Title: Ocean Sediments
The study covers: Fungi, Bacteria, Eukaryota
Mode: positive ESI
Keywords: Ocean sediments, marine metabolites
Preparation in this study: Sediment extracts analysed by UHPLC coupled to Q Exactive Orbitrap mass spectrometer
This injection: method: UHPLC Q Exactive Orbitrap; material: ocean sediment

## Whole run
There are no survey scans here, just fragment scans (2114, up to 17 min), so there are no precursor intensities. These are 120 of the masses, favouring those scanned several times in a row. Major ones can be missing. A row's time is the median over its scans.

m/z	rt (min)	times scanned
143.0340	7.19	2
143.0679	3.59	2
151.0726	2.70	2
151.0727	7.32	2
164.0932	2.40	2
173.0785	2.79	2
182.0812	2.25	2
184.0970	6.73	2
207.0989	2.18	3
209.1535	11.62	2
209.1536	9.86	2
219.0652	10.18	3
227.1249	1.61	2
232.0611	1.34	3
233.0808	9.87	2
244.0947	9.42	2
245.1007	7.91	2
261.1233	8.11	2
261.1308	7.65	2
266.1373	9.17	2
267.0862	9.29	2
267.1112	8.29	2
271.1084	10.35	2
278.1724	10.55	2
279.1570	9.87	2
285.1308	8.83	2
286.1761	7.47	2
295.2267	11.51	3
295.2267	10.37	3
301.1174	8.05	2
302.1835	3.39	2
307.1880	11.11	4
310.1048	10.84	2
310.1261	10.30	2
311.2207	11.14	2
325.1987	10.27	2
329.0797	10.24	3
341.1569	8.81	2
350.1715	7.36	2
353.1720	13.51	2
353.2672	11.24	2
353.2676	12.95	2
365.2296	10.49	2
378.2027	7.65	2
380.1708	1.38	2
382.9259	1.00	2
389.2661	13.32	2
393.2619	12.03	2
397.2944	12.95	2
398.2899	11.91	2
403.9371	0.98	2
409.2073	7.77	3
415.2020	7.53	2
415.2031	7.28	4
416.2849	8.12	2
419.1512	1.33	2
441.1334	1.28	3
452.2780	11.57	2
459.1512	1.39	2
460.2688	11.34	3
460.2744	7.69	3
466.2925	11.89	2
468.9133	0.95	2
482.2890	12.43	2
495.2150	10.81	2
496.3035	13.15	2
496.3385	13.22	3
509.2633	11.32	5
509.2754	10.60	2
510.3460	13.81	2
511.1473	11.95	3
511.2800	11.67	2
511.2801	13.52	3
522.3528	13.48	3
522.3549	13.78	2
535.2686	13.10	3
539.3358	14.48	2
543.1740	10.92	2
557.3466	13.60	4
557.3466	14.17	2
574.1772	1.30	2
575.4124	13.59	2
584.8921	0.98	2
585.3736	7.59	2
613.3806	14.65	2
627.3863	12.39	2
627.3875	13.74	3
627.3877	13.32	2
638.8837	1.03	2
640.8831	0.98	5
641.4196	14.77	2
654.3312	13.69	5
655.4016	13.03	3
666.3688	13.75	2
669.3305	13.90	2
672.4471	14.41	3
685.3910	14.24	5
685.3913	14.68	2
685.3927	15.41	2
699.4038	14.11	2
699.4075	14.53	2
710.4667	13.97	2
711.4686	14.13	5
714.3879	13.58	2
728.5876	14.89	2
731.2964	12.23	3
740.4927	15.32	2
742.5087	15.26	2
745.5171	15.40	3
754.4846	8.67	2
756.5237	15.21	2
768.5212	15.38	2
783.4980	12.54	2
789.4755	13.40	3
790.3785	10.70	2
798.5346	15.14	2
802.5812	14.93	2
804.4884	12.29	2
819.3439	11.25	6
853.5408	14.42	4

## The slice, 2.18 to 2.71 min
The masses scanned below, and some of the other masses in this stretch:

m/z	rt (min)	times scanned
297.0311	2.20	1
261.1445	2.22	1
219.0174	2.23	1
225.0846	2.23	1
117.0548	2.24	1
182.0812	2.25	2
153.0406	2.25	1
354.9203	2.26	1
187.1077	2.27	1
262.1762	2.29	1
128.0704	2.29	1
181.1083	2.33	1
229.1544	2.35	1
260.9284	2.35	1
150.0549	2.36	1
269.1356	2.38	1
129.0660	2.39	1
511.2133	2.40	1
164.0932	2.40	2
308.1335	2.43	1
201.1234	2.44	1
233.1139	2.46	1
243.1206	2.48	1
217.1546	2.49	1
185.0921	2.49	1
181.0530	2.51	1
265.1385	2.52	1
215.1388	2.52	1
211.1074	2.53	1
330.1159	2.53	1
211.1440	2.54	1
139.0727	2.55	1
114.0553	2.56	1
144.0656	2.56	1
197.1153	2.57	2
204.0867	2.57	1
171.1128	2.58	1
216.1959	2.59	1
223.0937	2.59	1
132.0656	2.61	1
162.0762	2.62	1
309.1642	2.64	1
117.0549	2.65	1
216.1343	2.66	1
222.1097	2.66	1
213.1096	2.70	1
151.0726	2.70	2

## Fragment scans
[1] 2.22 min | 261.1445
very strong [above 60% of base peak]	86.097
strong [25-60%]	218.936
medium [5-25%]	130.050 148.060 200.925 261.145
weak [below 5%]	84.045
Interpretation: [M+H]+ of C11H20N2O5; probably Leu-Glu, CC(C)CC(N)C(=O)NC(CCC(=O)O)C(=O)O or a near isomer. (p = 0.86). Likely class: Carboxylic acids and derivatives.
Assigned peaks: 84.045 = C4H6NO+; 86.097 = C5H12N+; 130.050 = C5H8NO3+; 148.060 = C5H10NO4+; 261.145 = C11H21N2O5+ (precursor)

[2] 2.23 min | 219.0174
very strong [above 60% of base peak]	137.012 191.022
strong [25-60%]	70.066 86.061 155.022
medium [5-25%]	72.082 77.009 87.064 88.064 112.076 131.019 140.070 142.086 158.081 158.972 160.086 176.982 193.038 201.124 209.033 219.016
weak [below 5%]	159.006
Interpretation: Candidate ion formulas, none certain: C7H8ClN2O4+, score 0.09. Precursor loses CO to 191.022. Small ions: 86.061 C4H8NO+, 70.066 C4H8N+.

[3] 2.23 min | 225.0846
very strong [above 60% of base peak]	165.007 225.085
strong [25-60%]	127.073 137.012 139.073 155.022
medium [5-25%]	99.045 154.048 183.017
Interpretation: Likely formula C8H14N2O4 ([M+Na]+, ion C8H14N2NaO4+). (p = 0.91). Likely class: Carboxylic acids and derivatives. Another ion of the same compound would help confirm this.
Assigned peaks: 99.045 = C5H7O2+; 127.073 = C5H12NaO2+ loss of C3H2N2O2; 139.073 = C6H12NaO2+ loss of C2H2N2O2; 154.048 = C5H9NNaO3+ loss of C3H5NO; 225.085 = C8H14N2NaO4+ (precursor)

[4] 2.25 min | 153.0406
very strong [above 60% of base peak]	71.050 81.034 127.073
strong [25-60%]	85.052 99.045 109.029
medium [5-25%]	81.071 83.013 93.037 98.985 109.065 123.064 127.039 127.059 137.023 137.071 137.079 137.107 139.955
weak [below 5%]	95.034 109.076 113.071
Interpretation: Small ions: 109.029 C6H5O2+, 99.045 C5H7O2+, 83.013 C4H3O2+.

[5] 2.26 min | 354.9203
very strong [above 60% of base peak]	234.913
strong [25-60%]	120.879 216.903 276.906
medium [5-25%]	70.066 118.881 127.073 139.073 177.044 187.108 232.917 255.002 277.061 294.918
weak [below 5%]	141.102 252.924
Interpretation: Likely inorganic or metal-containing ion. (p = 0.80)

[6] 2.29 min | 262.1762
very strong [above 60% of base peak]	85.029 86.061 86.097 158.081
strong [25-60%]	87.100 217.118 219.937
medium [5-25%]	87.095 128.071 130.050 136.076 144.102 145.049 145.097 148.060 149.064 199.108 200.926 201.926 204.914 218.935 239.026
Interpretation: Candidate ion formulas, none certain: C11H24N3O4+, score 0.45. Precursor loses C2H7N to 217.118. Small ions: 158.081 C7H12NO3+, 145.097 C6H13N2O2+, 144.102 C7H14NO2+, 130.050 C5H8NO3+, 128.071 C6H10NO2+, 86.097 C5H12N+, 86.061 C4H8NO+, 85.029 C4H5O2+.

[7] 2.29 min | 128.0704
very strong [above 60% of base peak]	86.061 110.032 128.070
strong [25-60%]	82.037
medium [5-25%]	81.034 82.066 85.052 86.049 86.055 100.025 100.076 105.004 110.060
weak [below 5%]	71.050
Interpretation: Precursor loses H2O to 110.060, CO to 100.076, C2H2O to 86.061. Small ions: 110.060 C6H8NO+, 100.076 C5H10NO+, 86.061 C4H8NO+, 82.066 C5H8N+, 81.034 C5H5O+.

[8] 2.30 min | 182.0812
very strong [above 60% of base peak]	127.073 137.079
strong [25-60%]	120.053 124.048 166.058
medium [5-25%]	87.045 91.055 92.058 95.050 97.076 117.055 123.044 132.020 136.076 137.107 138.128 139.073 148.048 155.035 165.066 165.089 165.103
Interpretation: Composition C9H12NO3+; not identified further. Some main peaks are unassigned, so the spectrum may be mixed.

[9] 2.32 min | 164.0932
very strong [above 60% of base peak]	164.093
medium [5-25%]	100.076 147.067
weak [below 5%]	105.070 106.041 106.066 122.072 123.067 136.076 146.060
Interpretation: Likely formula C7H9N5 ([M+H]+, ion C7H10N5+).

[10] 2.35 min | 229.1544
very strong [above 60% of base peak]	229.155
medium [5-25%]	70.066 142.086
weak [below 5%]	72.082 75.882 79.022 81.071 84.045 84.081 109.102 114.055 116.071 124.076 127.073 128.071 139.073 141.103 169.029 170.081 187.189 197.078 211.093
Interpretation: Tentatively Tmap, CC(C(=O)N1CCCC1C(=O)[O-])[N+](C)(C)C (C11H21N2O3, [M]+). (p = 0.67). Likely class: Carboxylic acids and derivatives.
Candidates for C11H20N2O3 [M]+, with the chance of each: Tmap, CC(C(=O)N1CCCC1C(=O)[O-])[N+](C)(C)C, p=67%; none of these, p=33%
Assigned peaks: 70.066 = C4H8N+; 72.082 = C4H10N+; 81.071 = C6H9+; 84.045 = C4H6NO+; 84.081 = C5H10N+; 109.102 = C8H13+; 114.055 = C5H8NO2+; 116.071 = C5H10NO2+; 124.076 = C7H10NO+; 128.071 = C6H10NO2+; 141.103 = C7H13N2O+ loss of C4H8O2; 142.086 = C7H12NO2+ loss of C4H9NO; 170.081 = C8H12NO3+ loss of C3H9N; 229.155 = C11H21N2O3+ (precursor)

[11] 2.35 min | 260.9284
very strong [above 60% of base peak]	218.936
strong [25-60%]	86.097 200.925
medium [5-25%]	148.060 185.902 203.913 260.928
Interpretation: Likely inorganic or metal-containing ion. (p = 0.80)

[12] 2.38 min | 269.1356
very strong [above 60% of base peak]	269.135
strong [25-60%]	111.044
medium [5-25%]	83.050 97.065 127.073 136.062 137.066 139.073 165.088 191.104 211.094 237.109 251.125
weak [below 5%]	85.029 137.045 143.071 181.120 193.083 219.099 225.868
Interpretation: Candidate ion formulas, none certain: C10H17N6O3+, score 0.88. Top candidate: [M+H]+ of C10H16N6O3. If C10H17N6O3+: fragment formulas: 251.125 C10H15N6O2+, 237.109 C9H13N6O2+, 219.099 C9H11N6O+, 211.094 C7H11N6O2+, 193.083 C7H9N6O+, 191.104 C8H11N6+, 181.120 C7H13N6+, 165.088 C6H9N6+, 137.045 C5H5N4O+, 136.062 C5H6N5+, 111.044 C6H7O2+, 97.065 C6H9O+, 85.029 C4H5O2+, 83.050 C5H7O+. Precursor loses H2O to 251.125, CH4O to 237.109.

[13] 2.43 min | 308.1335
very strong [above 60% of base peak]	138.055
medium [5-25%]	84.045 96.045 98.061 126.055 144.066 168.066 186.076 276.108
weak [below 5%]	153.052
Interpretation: Tentatively COC1OC(CO)C(O)C(OC(C)C(=O)O)C1NC(C)=O or a related isomer (C12H21NO8, [M+H]+). (p = 0.52). Likely class: Organooxygen compounds.
Candidates for C12H21NO8 [M+H]+, with the chance of each: COC1OC(CO)C(O)C(OC(C)C(=O)O)C1NC(C)=O, p=45%; none of these, p=55%
Assigned peaks: 84.045 = C4H6NO+; 96.045 = C5H6NO+; 98.061 = C5H8NO+; 126.055 = C6H8NO2+; 138.055 = C7H8NO2+; 144.066 = C6H10NO3+; 168.066 = C8H10NO3+; 186.076 = C8H12NO4+; 276.108 = C11H18NO7+ loss of CH4O

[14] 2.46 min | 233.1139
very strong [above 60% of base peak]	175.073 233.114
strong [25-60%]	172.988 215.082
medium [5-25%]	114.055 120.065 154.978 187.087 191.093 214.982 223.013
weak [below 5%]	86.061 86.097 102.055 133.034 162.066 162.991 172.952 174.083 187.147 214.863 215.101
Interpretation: Small ions: 120.065 C4H10NO3+, 114.055 C5H8NO2+, 86.061 C4H8NO+.

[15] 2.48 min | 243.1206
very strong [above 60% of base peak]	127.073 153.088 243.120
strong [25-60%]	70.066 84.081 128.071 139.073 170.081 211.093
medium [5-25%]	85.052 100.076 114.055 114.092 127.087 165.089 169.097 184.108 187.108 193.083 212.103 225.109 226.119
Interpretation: Candidate ion formulas, none certain: C8H15N6O3+, score 0.38. Small ions: 127.087 C6H11N2O+, 114.092 C6H12NO+, 100.076 C5H10NO+, 84.081 C5H10N+, 70.066 C4H8N+.

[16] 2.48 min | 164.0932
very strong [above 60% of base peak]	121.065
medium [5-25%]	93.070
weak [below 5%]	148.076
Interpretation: Composition C7H10N5+; not identified further. A better scan would help confirm this. Some main peaks are unassigned, so the spectrum may be mixed.

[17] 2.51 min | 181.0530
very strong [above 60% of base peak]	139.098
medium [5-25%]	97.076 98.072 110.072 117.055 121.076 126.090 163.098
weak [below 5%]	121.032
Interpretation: Best ion formula, uncertain: C6H13O4S+. This spectrum alone may not be enough to confirm it. Some main peaks are unassigned, so the spectrum may be mixed.

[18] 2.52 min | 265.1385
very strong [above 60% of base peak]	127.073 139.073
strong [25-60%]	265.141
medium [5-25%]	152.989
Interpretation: Tentatively Nc1nc(N)nc(NCNc2nc(N)nc(N)n2)n1 or a related isomer (C7H12N12, [M+H]+). (p = 0.51).
Candidates for C7H12N12 [M+H]+, with the chance of each: Nc1nc(N)nc(NCNc2nc(N)nc(N)n2)n1, p=42%; none of these, p=58%

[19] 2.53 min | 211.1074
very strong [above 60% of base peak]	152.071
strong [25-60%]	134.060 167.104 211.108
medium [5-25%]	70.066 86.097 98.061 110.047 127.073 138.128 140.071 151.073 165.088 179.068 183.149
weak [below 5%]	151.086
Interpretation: Best ion formula, uncertain: C10H15N2O3+. This spectrum alone may not be enough to confirm it. (p = 0.65).
Candidates for C10H14N2O3 [M+H]+, with the chance of each: CC(=O)NCc1c(CO)cnc(C)c1O, p=32%; none of these, p=68%
Assigned peaks: 70.066 = C4H8N+; 86.097 = C5H12N+; 98.061 = C5H8NO+; 134.060 = C8H8NO+ loss of C2H7NO2; 140.071 = C7H10NO2+ loss of C3H5NO; 151.086 = C8H11N2O+ loss of C2H4O2; 152.071 = C8H10NO2+ loss of C2H5NO; 211.108 = C10H15N2O3+ (precursor)

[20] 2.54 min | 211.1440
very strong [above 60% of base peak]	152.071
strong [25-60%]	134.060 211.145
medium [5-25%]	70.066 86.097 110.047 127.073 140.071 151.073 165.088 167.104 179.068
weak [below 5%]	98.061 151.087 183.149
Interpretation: Tentatively Cyclo(proline-leucine), CC(C)CC1NC(=O)C2CCCN2C1=O or a related isomer (C11H18N2O2, [M+H]+). (p = 0.53). Likely class: Carboxylic acids and derivatives.
Candidates for C11H18N2O2 [M+H]+, with the chance of each: Cyclo(proline-leucine), CC(C)CC1NC(=O)C2CCCN2C1=O, p=34%; none of these, p=66%
Assigned peaks: 70.066 = C4H8N+; 86.097 = C5H12N+; 98.061 = C5H8NO+; 134.060 = C8H8NO+; 140.071 = C7H10NO2+ loss of C4H9N; 151.087 = C8H11N2O+ loss of C3H8O; 152.071 = C8H10NO2+ loss of C3H9N; 183.149 = C10H19N2O+ loss of CO; 211.145 = C11H19N2O2+ (precursor)

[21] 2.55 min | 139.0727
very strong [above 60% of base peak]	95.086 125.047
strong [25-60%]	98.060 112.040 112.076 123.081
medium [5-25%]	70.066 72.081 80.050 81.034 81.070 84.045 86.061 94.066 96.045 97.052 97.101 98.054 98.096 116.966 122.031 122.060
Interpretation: Best ion formula, uncertain: C4H7N6+. May be an in-source fragment. Some main peaks are unassigned, so the spectrum may be mixed.

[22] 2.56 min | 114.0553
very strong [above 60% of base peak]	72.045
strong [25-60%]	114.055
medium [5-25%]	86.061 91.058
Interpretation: Likely formula C5H7NO2 ([M+H]+, ion C5H8NO2+). (p = 0.87).
Assigned peaks: 72.045 = C3H6NO+ loss of C2H2O; 86.061 = C4H8NO+ loss of CO; 114.055 = C5H8NO2+ (precursor)

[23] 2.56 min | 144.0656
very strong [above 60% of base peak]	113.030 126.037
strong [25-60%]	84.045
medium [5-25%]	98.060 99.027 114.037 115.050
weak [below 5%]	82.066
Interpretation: Best ion formula, uncertain: C6H10NO3+.

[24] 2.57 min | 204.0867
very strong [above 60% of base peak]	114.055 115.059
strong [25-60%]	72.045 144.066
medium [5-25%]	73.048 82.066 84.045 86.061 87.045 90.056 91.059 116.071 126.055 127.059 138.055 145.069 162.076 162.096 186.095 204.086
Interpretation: Composition C8H14NO5+; not identified further. (p = 0.99).
Assigned peaks: 72.045 = C3H6NO+; 82.066 = C5H8N+; 84.045 = C4H6NO+; 86.061 = C4H8NO+; 87.045 = C4H7O2+; 90.056 = C3H8NO2+; 114.055 = C5H8NO2+ loss of C3H6O3; 116.071 = C5H10NO2+ loss of C3H4O3; 126.055 = C6H8NO2+ loss of C2H6O3; 138.055 = C7H8NO2+; 144.066 = C6H10NO3+ loss of C2H4O2; 162.076 = C6H12NO4+ loss of C2H2O; 204.086 = C8H14NO5+ (precursor)

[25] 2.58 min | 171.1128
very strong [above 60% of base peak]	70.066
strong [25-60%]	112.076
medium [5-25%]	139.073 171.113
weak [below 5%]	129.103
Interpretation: Likely formula C8H14N2O2 ([M+H]+, ion C8H15N2O2+). (p = 0.88).
Assigned peaks: 70.066 = C4H8N+; 112.076 = C6H10NO+ loss of C2H5NO; 129.103 = C6H13N2O+ loss of C2H2O; 171.113 = C8H15N2O2+ (precursor)

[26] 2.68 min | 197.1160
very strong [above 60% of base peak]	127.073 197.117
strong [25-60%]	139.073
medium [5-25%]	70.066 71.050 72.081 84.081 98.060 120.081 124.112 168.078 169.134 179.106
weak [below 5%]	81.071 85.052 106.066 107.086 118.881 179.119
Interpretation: Precursor loses H2O to 179.106. Small ions: 124.112 C8H14N+, 120.081 C8H10N+, 72.081 C4H10N+, 71.050 C4H7O+.

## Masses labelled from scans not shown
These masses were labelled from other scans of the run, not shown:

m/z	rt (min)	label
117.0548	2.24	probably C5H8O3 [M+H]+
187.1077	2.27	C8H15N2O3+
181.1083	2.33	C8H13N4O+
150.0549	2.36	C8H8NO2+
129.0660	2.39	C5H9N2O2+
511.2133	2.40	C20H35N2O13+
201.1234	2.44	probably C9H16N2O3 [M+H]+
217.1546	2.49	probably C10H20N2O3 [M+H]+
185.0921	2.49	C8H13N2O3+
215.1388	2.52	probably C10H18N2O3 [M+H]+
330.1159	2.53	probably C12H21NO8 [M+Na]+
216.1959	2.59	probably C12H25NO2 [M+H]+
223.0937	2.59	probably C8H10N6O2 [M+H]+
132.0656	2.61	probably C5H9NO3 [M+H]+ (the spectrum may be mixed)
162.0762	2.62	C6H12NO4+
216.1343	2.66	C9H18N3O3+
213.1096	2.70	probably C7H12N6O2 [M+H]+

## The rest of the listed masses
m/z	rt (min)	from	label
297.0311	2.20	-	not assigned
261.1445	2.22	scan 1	likely Leu-Glu or an isomer, C11H20N2O5 [M+H]+
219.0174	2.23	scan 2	not assigned
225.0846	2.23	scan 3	probably C8H14N2O4 [M+Na]+
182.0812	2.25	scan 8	probably C9H12NO3+ (the spectrum may be mixed)
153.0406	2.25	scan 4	not assigned
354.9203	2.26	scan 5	probably an inorganic or metal-containing ion
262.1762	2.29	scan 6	not assigned
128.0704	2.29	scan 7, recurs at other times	not assigned (perhaps background, or a peak's tail)
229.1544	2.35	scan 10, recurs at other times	tentatively Tmap, C11H21N2O3 [M]+ (perhaps background, or a peak's tail)
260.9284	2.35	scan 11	probably an inorganic or metal-containing ion
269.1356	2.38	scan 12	not assigned
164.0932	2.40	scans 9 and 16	probably C7H9N5 [M+H]+
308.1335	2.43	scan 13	tentatively COC1OC(CO)C(O)C(OC(C)C(=O)O)C1NC(C)=O or an isomer, C12H21NO8 [M+H]+
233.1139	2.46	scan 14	not assigned
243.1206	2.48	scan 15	not assigned
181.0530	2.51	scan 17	tentatively C6H13O4S+ (the spectrum may be mixed)
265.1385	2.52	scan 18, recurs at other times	tentatively Nc1nc(N)nc(NCNc2nc(N)nc(N)n2)n1 or an isomer, C7H12N12 [M+H]+, usually a lab contaminant (perhaps background, or a peak's tail)
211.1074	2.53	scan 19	tentatively C10H15N2O3+
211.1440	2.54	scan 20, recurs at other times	tentatively Cyclo(proline-leucine) or an isomer, C11H18N2O2 [M+H]+ (perhaps background, or a peak's tail)
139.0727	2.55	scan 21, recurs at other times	tentatively C4H7N6+ (the spectrum may be mixed) (perhaps background, or a peak's tail)
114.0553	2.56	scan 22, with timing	probably [M+H-H2O]+ of the molecule that gives 132.0656 (C5H9NO3)
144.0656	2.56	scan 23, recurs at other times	tentatively C6H10NO3+ (perhaps background, or a peak's tail)
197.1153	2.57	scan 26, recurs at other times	not assigned (perhaps background, or a peak's tail)
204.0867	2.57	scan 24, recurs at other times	C8H14NO5+ (perhaps background, or a peak's tail)
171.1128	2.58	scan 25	probably C8H14N2O2 [M+H]+
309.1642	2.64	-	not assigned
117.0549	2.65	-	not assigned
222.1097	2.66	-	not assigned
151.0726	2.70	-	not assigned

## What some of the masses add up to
- At 2.61 min, 2 masses probably come from one molecule, C5H9NO3: 132.0656 [M+H]+ and 114.0553 [M+H-H2O]+.